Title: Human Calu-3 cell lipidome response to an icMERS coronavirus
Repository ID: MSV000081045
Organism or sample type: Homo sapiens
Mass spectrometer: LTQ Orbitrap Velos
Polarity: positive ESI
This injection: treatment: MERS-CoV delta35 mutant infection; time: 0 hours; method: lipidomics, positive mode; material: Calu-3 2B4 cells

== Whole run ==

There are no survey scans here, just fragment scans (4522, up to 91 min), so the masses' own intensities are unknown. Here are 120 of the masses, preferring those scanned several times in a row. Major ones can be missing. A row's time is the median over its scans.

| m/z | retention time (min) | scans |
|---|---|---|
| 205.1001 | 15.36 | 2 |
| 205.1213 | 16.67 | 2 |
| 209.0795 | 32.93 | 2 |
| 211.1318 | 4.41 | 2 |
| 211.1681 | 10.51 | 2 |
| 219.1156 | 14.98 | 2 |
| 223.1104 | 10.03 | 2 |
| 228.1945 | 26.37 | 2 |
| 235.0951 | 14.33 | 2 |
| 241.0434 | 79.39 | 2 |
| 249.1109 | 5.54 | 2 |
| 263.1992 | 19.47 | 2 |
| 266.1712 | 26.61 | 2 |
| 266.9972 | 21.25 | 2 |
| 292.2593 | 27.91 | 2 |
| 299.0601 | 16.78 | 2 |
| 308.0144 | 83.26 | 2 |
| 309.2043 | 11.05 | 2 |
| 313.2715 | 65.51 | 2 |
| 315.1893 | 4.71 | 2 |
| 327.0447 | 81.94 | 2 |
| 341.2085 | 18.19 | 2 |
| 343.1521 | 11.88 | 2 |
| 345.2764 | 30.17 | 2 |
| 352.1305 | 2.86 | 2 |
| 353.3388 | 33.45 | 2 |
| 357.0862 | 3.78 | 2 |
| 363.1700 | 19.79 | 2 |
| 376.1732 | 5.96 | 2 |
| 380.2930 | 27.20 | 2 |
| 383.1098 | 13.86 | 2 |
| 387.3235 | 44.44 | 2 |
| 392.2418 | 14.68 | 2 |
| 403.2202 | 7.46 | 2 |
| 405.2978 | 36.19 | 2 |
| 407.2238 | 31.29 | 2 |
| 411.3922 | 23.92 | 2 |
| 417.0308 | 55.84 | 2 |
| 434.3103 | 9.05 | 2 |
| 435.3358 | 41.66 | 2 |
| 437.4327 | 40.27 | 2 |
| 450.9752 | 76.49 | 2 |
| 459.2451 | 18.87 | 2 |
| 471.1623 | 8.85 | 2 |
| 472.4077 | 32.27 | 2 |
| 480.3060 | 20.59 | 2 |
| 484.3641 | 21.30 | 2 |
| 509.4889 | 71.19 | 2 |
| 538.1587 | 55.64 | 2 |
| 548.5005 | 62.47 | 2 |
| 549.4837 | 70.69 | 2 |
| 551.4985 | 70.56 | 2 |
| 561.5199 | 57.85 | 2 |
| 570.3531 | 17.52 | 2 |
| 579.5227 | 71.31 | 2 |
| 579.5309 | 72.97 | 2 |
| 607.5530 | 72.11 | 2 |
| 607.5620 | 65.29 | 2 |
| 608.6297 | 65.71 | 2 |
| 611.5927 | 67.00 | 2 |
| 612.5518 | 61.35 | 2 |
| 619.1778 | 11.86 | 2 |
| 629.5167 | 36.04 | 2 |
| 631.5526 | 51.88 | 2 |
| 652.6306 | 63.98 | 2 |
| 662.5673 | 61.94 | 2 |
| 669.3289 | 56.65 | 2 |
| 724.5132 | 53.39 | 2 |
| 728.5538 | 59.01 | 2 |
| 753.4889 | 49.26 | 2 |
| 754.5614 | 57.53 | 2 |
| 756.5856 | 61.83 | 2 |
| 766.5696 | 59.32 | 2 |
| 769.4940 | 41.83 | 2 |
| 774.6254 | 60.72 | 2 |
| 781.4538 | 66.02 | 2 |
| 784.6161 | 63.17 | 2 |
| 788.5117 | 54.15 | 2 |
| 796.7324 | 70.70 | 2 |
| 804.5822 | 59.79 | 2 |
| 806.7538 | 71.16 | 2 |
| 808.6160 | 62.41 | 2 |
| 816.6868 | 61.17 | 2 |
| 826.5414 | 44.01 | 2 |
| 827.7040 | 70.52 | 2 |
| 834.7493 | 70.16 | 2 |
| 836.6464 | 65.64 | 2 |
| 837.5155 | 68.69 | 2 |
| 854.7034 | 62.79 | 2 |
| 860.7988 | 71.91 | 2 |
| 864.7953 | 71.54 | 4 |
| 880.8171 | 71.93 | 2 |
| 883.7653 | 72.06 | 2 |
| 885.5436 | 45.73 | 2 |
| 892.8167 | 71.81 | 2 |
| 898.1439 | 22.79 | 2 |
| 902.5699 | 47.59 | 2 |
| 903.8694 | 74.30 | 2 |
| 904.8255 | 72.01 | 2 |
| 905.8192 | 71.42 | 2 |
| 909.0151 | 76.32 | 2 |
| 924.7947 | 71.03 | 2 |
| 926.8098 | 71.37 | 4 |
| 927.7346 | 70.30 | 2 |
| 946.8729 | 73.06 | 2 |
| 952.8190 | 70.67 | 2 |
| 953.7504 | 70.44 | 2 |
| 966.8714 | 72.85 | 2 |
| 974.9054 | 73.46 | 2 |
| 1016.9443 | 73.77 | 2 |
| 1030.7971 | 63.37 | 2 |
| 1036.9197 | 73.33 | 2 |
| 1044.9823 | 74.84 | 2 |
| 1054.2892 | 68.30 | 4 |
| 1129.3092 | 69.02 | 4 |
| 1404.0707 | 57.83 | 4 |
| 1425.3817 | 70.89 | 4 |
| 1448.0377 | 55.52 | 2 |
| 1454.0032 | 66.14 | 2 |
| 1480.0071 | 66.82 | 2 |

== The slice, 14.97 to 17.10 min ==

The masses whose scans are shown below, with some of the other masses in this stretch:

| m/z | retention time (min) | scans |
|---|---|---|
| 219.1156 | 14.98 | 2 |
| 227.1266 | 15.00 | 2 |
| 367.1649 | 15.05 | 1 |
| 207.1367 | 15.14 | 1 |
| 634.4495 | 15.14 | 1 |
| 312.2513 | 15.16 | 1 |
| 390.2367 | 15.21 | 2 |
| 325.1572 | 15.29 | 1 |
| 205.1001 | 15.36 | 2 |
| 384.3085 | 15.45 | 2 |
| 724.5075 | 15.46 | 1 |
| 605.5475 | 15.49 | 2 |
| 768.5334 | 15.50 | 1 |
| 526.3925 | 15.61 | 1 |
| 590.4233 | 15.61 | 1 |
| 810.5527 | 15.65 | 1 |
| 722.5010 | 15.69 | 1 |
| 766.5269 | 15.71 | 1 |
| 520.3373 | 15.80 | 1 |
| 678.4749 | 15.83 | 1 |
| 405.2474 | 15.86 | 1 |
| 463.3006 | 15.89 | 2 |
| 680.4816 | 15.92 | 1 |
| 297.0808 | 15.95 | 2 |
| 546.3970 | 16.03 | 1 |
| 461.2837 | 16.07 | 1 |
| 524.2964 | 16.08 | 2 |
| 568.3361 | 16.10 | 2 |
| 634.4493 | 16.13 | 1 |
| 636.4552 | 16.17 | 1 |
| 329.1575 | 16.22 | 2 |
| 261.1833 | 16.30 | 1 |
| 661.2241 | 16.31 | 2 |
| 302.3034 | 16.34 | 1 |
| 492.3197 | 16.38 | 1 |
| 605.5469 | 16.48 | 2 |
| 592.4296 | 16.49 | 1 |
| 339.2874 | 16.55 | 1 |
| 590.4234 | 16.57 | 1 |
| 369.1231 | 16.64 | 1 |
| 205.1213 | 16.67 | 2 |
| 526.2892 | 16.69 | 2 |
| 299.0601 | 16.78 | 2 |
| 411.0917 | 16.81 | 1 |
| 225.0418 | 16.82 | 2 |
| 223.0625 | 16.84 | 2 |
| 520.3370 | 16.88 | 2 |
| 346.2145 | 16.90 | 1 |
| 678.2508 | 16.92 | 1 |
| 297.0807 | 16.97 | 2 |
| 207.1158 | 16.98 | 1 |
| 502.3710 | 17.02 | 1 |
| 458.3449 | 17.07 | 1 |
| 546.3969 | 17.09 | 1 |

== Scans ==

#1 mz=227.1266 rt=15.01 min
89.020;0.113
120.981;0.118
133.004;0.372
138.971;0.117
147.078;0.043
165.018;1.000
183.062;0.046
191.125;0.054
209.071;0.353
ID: Ion formula C12H19O4+; adduct and structure open. This scan alone may not settle the call. Much of the strong signal is not assigned to this ion.

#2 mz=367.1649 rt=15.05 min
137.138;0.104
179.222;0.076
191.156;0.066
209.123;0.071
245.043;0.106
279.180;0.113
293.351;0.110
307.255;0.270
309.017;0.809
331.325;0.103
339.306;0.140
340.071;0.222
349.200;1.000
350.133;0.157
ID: Tentative composition C22H19N6+. This scan alone may not settle the call. Much of the strong signal is not assigned to this ion.

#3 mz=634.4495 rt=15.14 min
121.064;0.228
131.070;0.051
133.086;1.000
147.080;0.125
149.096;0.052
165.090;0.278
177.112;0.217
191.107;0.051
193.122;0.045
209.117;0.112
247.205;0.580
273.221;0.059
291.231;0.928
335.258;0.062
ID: [M+NH4]+ of C33H60O10; best candidate, uncertain: Nonoxynol-9, CCCCCCCCCc1ccc(OCCOCCOCCOCCOCCOCCOCCOCCOCCO)cc1. Confidence 0.52.
Assigned peaks: 121.064 C8H9O+; 131.070 C6H11O3+; 133.086 C6H13O3+; 147.080 C10H11O+; 149.096 C10H13O+; 165.090 C10H13O2+; 177.112 C8H17O4+; 191.107 C12H15O2+; 193.122 C12H17O2+; 209.117 C12H17O3+; 247.205 C17H27O+; 273.221 C19H29O+; 291.231 C19H31O2+; 335.258 C21H35O3+
Chance of each structure for C33H60O10 [M+NH4]+: 0.52 Nonoxynol-9, CCCCCCCCCc1ccc(OCCOCCOCCOCCOCCOCCOCCOCCOCCO)cc1; 0.07 CCC(C)CCC(CC)c1ccc(OCCOCCOCCOCCOCCOCCOCCOCCOCCO)cc1; 0.06 CCC(C)CC(C)(CC)c1ccc(OCCOCCOCCOCCOCCOCCOCCOCCOCCO)cc1; 0.05 CCCCCCC(C)(C)c1ccc(OCCOCCOCCOCCOCCOCCOCCOCCOCCO)cc1; 0.30 not listed

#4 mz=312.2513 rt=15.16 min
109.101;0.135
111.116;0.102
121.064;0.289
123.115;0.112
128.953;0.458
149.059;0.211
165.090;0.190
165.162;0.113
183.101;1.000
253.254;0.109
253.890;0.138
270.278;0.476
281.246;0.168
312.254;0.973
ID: [M+NH4]+ of C18H30O3, probably NP-40, CC(C)(C)CC(C)(C)c1ccc(OCCOCCO)cc1. This scan alone may not settle the call. Confidence 0.71.
Assigned peaks: 109.101 C8H13+; 111.116 C8H15+; 121.064 C8H9O+; 149.059 C9H9O2+; 165.090 C10H13O2+; 183.101 C10H15O3+ loss of C8H19N; 312.254 precursor
Chance of each structure for C18H30O3 [M+NH4]+: 0.71 NP-40, CC(C)(C)CC(C)(C)c1ccc(OCCOCCO)cc1; 0.29 not listed

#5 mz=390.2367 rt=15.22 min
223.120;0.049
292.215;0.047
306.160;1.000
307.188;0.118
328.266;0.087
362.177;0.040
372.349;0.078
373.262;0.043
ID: Ion formula C21H32N3O4+; adduct and structure open. This scan alone may not settle the call.

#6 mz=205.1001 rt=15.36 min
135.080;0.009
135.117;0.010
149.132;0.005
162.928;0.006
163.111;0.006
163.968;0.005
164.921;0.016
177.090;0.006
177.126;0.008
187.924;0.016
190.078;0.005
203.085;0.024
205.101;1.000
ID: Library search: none. No formula scored well.

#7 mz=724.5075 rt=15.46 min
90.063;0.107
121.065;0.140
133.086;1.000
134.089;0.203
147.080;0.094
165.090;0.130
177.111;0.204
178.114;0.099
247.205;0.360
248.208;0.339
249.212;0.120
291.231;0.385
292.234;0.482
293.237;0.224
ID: Ion C37H72NO12+, likely [M+NH4]+ of C37H68O12; structure open. What was isolated is the M+2 isotope of that ion. Confidence 0.72.

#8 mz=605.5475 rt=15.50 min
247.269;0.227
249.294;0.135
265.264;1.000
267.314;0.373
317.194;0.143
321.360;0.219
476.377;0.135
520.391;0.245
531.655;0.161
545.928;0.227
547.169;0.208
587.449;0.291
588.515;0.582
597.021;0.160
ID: Ion formula C39H73O4+; adduct and structure open. This scan alone may not settle the call.

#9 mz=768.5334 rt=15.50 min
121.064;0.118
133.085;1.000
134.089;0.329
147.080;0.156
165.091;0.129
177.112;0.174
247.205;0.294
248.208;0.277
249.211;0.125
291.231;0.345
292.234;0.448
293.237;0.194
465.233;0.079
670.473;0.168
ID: Ion C39H76NO13+, likely [M+NH4]+ of C39H72O13; structure open. What was isolated is the M+2 isotope of that ion. Confidence 0.73.

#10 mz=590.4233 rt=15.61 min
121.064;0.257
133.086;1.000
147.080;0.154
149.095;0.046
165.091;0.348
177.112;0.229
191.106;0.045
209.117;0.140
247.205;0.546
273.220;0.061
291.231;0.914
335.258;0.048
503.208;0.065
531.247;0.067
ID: Tentatively CCCCCCCCCc1ccc(OCCOCCOCCOCCOCCOCCOCCOCCO)cc1 or a related isomer (C31H56O9, [M+NH4]+). Confidence 0.52.
Assigned peaks: 121.064 C8H9O+; 147.080 C10H11O+; 149.095 C10H13O+; 165.091 C10H13O2+; 191.106 C12H15O2+; 209.117 C12H17O3+; 247.205 C17H27O+; 273.220 C19H29O+; 291.231 C19H31O2+
Chance of each structure for C31H56O9 [M+NH4]+: 0.40 CCCCCCCCCc1ccc(OCCOCCOCCOCCOCCOCCOCCOCCO)cc1; 0.08 CCCCCCC(C)(C)c1ccc(OCCOCCOCCOCCOCCOCCOCCOCCO)cc1; 0.04 CCCCC(CCCC)c1ccc(OCCOCCOCCOCCOCCOCCOCCOCCO)cc1; 0.04 CCC(C)CCC(CC)c1ccc(OCCOCCOCCOCCOCCOCCOCCOCCO)cc1; 0.44 not listed

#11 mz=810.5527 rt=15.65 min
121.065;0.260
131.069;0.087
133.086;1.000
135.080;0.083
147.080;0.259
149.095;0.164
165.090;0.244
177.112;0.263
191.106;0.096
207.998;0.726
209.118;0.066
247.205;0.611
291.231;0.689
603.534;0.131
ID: Tentatively CCCCCCCCCc1ccc(OCCOCCOCCOCCOCCOCCOCCOCCOCCOCCOCCOCCOCCO)cc1 or a related isomer (C41H76O14, [M+NH4]+). Confidence 0.52.
Assigned peaks: 121.065 C8H9O+; 131.069 C6H11O3+; 133.086 C6H13O3+; 135.080 C9H11O+; 147.080 C10H11O+; 149.095 C10H13O+; 165.090 C10H13O2+; 177.112 C8H17O4+; 191.106 C12H15O2+; 247.205 C17H27O+; 291.231 C19H31O2+; 603.534 C39H71O4+
Chance of each structure for C41H76O14 [M+NH4]+: 0.38 CCCCCCCCCc1ccc(OCCOCCOCCOCCOCCOCCOCCOCCOCCOCCOCCOCCOCCO)cc1; 0.06 CCC(C)CCC(CC)c1ccc(OCCOCCOCCOCCOCCOCCOCCOCCOCCOCCOCCOCCOCCO)cc1; 0.05 CCCCCCC(C)(C)c1ccc(OCCOCCOCCOCCOCCOCCOCCOCCOCCOCCOCCOCCOCCO)cc1; 0.04 CCCCCC(C)(CC)c1ccc(OCCOCCOCCOCCOCCOCCOCCOCCOCCOCCOCCOCCOCCO)cc1; 0.47 not listed

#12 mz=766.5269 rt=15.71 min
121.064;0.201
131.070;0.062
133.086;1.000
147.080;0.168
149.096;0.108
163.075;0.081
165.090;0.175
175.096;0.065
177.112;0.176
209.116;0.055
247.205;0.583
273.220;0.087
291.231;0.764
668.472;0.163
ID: Tentatively CCCCCCCCCc1ccc(OCCOCCOCCOCCOCCOCCOCCOCCOCCOCCOCCOCCO)cc1 or a related isomer (C39H72O13, [M+NH4]+). Confidence 0.53.
Assigned peaks: 121.064 C8H9O+; 131.070 C6H11O3+; 133.086 C6H13O3+; 147.080 C10H11O+; 149.096 C10H13O+; 163.075 C10H11O2+; 165.090 C10H13O2+; 175.096 C8H15O4+; 177.112 C8H17O4+; 209.116 C12H17O3+; 247.205 C17H27O+; 273.220 C19H29O+; 291.231 C19H31O2+; 668.472 C37H66NO9+
Chance of each structure for C39H72O13 [M+NH4]+: 0.36 CCCCCCCCCc1ccc(OCCOCCOCCOCCOCCOCCOCCOCCOCCOCCOCCOCCO)cc1; 0.04 CCC(C)CCC(CC)c1ccc(OCCOCCOCCOCCOCCOCCOCCOCCOCCOCCOCCOCCO)cc1; 0.03 CCCCCCC(C)(C)c1ccc(OCCOCCOCCOCCOCCOCCOCCOCCOCCOCCOCCOCCO)cc1; 0.57 not listed

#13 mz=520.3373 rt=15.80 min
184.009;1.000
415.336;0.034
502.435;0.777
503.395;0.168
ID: Tentative composition C26H51NO7P+. This ion alone may not settle the call. Much of the strong signal is not assigned to this ion.

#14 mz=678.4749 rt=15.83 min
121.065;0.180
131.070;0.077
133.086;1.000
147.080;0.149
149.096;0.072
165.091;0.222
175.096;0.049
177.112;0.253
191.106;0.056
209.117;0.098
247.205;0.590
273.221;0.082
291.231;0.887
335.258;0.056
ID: Tentatively CCCCCCCCCc1ccc(OCCOCCOCCOCCOCCOCCOCCOCCOCCOCCO)cc1 or a related isomer (C35H64O11, [M+NH4]+). Confidence 0.53.
Assigned peaks: 121.065 C8H9O+; 131.070 C6H11O3+; 133.086 C6H13O3+; 147.080 C10H11O+; 149.096 C10H13O+; 165.091 C10H13O2+; 175.096 C8H15O4+; 177.112 C8H17O4+; 191.106 C12H15O2+; 209.117 C12H17O3+; 247.205 C17H27O+; 273.221 C19H29O+; 291.231 C19H31O2+; 335.258 C21H35O3+
Chance of each structure for C35H64O11 [M+NH4]+: 0.34 CCCCCCCCCc1ccc(OCCOCCOCCOCCOCCOCCOCCOCCOCCOCCO)cc1; 0.06 CC(C)CC(C)CC(C)c1ccc(OCCOCCOCCOCCOCCOCCOCCOCCOCCOCCO)cc1; 0.06 CCC(C)CCC(CC)c1ccc(OCCOCCOCCOCCOCCOCCOCCOCCOCCOCCO)cc1; 0.04 CCCCCCC(C)(C)c1ccc(OCCOCCOCCOCCOCCOCCOCCOCCOCCOCCO)cc1; 0.03 CC(C)CCCCCCc1ccc(OCCOCCOCCOCCOCCOCCOCCOCCOCCOCCO)cc1; 0.47 not listed

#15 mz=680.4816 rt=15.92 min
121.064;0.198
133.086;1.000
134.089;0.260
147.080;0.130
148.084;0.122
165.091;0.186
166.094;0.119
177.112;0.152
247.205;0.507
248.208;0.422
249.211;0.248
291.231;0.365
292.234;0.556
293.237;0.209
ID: Tentative composition C35H68NO11+. What was isolated is the M+2 isotope of that ion. Confidence 0.73.

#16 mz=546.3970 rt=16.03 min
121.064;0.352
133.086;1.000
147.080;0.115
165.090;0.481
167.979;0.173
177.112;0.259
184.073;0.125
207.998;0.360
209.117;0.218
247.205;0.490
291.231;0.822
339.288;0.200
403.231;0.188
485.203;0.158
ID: Tentatively CCCCCCCCCc1ccc(OCCOCCOCCOCCOCCOCCOCCO)cc1 or a related isomer (C29H52O8, [M+NH4]+). Confidence 0.51.
Assigned peaks: 121.064 C8H9O+; 147.080 C10H11O+; 165.090 C10H13O2+; 209.117 C12H17O3+; 247.205 C17H27O+; 291.231 C19H31O2+; 339.288 C21H39O3+; 403.231 C20H35O8+ loss of C9H21N
Chance of each structure for C29H52O8 [M+NH4]+: 0.21 CCCCCCCCCc1ccc(OCCOCCOCCOCCOCCOCCOCCO)cc1; 0.17 CCCCCCC(C)(C)c1ccc(OCCOCCOCCOCCOCCOCCOCCO)cc1; 0.62 not listed

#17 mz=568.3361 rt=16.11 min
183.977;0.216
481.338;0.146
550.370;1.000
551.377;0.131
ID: Ion formula C30H51NO7P+; adduct and structure open. This scan alone may not settle the call. Much of the strong signal is not assigned to this ion.

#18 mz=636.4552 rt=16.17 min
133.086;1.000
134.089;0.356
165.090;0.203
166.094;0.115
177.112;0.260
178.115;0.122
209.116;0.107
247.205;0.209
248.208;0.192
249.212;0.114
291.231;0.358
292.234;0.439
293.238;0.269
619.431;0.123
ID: [M+NH4]+ of C33H60O10; probably Nonoxynol-9, CCCCCCCCCc1ccc(OCCOCCOCCOCCOCCOCCOCCOCCOCCO)cc1 or a near isomer. What was isolated is the M+2 isotope of that ion. Confidence 0.87.

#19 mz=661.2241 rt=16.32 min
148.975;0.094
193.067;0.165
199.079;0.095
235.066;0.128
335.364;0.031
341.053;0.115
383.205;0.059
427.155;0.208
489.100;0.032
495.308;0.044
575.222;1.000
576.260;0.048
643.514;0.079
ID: Tentative composition C36H37O12+. This scan alone may not settle the call.

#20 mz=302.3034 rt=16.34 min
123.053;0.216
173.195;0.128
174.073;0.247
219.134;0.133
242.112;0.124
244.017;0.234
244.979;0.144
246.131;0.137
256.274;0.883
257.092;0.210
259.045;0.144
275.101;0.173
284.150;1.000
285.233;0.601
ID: Tentative composition C18H40NO2+.

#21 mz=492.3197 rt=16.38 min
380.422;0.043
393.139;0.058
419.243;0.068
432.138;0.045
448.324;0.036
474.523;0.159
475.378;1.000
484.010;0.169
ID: Tentative composition C28H47NO4P+. This ion alone may not settle the call. Much of the strong signal is not assigned to this ion.

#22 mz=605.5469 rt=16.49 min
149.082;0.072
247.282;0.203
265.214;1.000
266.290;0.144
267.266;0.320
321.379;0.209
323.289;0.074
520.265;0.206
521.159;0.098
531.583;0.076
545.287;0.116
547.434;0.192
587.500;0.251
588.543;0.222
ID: Tentative composition C39H73O4+.

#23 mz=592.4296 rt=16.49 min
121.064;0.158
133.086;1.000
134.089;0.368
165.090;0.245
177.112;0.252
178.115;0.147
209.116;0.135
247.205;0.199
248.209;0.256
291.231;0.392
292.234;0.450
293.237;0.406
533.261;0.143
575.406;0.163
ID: Tentative composition C31H60NO9+. What was isolated is the M+2 isotope of that ion. Confidence 0.68.

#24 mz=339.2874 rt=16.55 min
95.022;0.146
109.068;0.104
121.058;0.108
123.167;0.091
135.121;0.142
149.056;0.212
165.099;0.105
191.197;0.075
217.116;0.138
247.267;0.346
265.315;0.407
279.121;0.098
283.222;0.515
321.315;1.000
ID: Ion formula C21H39O3+; adduct and structure open. This scan alone may not settle the call. Much of the strong signal is not assigned to this ion.

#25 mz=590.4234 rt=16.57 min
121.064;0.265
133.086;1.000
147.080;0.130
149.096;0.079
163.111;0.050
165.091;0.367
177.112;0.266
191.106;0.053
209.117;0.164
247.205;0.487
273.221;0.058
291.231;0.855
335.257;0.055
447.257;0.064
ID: Tentatively CCCCCCCCCc1ccc(OCCOCCOCCOCCOCCOCCOCCOCCO)cc1 or a related isomer (C31H56O9, [M+NH4]+). Confidence 0.52.
Assigned peaks: 121.064 C8H9O+; 147.080 C10H11O+; 149.096 C10H13O+; 163.111 C11H15O+; 165.091 C10H13O2+; 191.106 C12H15O2+; 209.117 C12H17O3+; 247.205 C17H27O+; 273.221 C19H29O+; 291.231 C19H31O2+; 447.257 C22H39O9+ loss of C9H21N
Chance of each structure for C31H56O9 [M+NH4]+: 0.32 CCCCCCCCCc1ccc(OCCOCCOCCOCCOCCOCCOCCOCCO)cc1; 0.06 CCCCCCC(C)(C)c1ccc(OCCOCCOCCOCCOCCOCCOCCOCCO)cc1; 0.04 CCC(C)CCC(CC)c1ccc(OCCOCCOCCOCCOCCOCCOCCOCCO)cc1; 0.04 CCCCC(CCCC)c1ccc(OCCOCCOCCOCCOCCOCCOCCOCCO)cc1; 0.03 CCCCCC(C)(CC)c1ccc(OCCOCCOCCOCCOCCOCCOCCOCCO)cc1; 0.51 not listed

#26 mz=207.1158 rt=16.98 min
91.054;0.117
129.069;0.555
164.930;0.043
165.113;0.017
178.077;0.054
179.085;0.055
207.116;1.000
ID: Ion formula C16H15+; adduct and structure open. Confidence 1.00.
Assigned peaks: 91.054 C7H7+ loss of C9H8; 129.069 C10H9+ loss of C6H6; 179.085 C14H11+ loss of C2H4; 207.116 precursor

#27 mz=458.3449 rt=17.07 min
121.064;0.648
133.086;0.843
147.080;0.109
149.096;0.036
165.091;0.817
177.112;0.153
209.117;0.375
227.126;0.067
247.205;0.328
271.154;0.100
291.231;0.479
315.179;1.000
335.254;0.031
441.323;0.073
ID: Ion C25H48NO6+, likely [M+NH4]+ of C25H44O6; structure open. Confidence 1.00.
Assigned peaks: 121.064 C8H9O+; 147.080 C10H11O+; 165.091 C10H13O2+; 209.117 C12H17O3+; 227.126 C12H19O4+; 247.205 C17H27O+; 271.154 C14H23O5+ loss of C11H25NO; 315.179 C16H27O6+ loss of C9H21N
Chance of each structure for C25H44O6 [M+NH4]+: 0.43 CCCCCCC(C)(C)c1ccc(OCCOCCOCCOCCOCCO)cc1; 0.11 CCCCCCCCCc1ccc(OCCOCCOCCOCCOCCO)cc1; 0.04 CCCCCC(C)(CC)c1ccc(OCCOCCOCCOCCOCCO)cc1; 0.04 CCC(C)CCC(CC)c1ccc(OCCOCCOCCOCCOCCO)cc1; 0.38 not listed

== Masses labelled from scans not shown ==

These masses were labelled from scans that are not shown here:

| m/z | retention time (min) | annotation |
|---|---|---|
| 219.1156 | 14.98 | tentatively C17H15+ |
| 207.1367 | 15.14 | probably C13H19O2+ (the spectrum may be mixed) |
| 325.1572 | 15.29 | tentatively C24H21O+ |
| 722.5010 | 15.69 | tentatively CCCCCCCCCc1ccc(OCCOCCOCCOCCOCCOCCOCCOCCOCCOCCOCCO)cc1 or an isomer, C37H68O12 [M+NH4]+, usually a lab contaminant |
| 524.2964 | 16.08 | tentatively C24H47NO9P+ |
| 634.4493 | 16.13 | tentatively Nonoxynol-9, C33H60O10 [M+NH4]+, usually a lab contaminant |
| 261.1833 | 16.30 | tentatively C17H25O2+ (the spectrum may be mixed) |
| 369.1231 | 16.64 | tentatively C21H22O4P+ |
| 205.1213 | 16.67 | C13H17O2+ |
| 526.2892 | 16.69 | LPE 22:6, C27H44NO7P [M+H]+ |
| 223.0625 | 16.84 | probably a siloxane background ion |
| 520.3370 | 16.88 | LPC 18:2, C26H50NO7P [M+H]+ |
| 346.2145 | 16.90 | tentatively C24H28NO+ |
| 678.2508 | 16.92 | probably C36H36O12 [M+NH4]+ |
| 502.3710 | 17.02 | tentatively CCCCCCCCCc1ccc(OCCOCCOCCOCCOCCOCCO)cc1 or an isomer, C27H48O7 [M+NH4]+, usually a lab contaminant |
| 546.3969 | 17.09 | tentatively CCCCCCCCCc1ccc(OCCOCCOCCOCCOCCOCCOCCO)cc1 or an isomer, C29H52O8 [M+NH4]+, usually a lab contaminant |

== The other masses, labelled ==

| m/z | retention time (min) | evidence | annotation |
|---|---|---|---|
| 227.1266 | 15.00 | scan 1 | probably C12H19O4+ (the spectrum may be mixed) |
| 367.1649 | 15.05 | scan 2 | tentatively C22H19N6+ (the spectrum may be mixed) |
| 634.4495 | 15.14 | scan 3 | tentatively Nonoxynol-9, C33H60O10 [M+NH4]+, usually a lab contaminant |
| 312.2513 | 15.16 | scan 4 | likely NP-40, C18H30O3 [M+NH4]+, usually a lab contaminant |
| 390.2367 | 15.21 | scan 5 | probably C21H32N3O4+ |
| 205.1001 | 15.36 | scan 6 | unlabelled |
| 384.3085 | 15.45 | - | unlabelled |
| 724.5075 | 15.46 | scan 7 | perhaps an isotope peak of C37H72NO12+ |
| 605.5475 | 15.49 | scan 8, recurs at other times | probably C39H73O4+ (perhaps background, or a peak's tail) |
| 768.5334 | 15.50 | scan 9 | perhaps an isotope peak of C39H76NO13+ |
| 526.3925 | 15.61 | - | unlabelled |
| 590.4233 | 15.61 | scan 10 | tentatively CCCCCCCCCc1ccc(OCCOCCOCCOCCOCCOCCOCCOCCO)cc1 or an isomer, C31H56O9 [M+NH4]+, usually a lab contaminant |
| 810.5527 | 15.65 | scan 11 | tentatively CCCCCCCCCc1ccc(OCCOCCOCCOCCOCCOCCOCCOCCOCCOCCOCCOCCOCCO)cc1 or an isomer, C41H76O14 [M+NH4]+, usually a lab contaminant |
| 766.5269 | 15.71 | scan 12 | tentatively CCCCCCCCCc1ccc(OCCOCCOCCOCCOCCOCCOCCOCCOCCOCCOCCOCCO)cc1 or an isomer, C39H72O13 [M+NH4]+, usually a lab contaminant |
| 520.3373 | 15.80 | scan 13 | tentatively C26H51NO7P+ (the spectrum may be mixed) |
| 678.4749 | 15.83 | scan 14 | tentatively CCCCCCCCCc1ccc(OCCOCCOCCOCCOCCOCCOCCOCCOCCOCCO)cc1 or an isomer, C35H64O11 [M+NH4]+, usually a lab contaminant |
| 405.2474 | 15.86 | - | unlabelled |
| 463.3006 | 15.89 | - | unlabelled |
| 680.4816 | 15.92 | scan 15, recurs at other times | perhaps an isotope peak of C35H68NO11+ (perhaps background, or a peak's tail) |
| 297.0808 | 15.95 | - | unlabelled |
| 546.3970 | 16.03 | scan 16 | tentatively CCCCCCCCCc1ccc(OCCOCCOCCOCCOCCOCCOCCO)cc1 or an isomer, C29H52O8 [M+NH4]+, usually a lab contaminant |
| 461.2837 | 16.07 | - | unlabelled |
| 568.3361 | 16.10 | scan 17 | probably C30H51NO7P+ (the spectrum may be mixed) |
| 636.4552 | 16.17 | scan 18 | perhaps an isotope peak of C33H64NO10+ |
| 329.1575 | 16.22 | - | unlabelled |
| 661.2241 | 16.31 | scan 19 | tentatively C36H37O12+ |
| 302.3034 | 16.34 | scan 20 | tentatively C18H40NO2+ |
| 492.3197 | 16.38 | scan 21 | tentatively C28H47NO4P+ (the spectrum may be mixed) |
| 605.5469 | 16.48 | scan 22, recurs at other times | tentatively C39H73O4+ (perhaps background, or a peak's tail) |
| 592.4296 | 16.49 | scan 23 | perhaps an isotope peak of C31H60NO9+ |
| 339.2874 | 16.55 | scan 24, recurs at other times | probably C21H39O3+ (the spectrum may be mixed) (perhaps background, or a peak's tail) |
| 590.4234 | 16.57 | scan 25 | tentatively CCCCCCCCCc1ccc(OCCOCCOCCOCCOCCOCCOCCOCCO)cc1 or an isomer, C31H56O9 [M+NH4]+, usually a lab contaminant |
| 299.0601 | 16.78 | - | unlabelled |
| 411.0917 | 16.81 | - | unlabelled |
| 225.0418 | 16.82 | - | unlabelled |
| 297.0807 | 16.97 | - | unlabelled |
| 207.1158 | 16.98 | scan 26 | C16H15+ |
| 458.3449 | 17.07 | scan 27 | probably C25H44O6 [M+NH4]+ |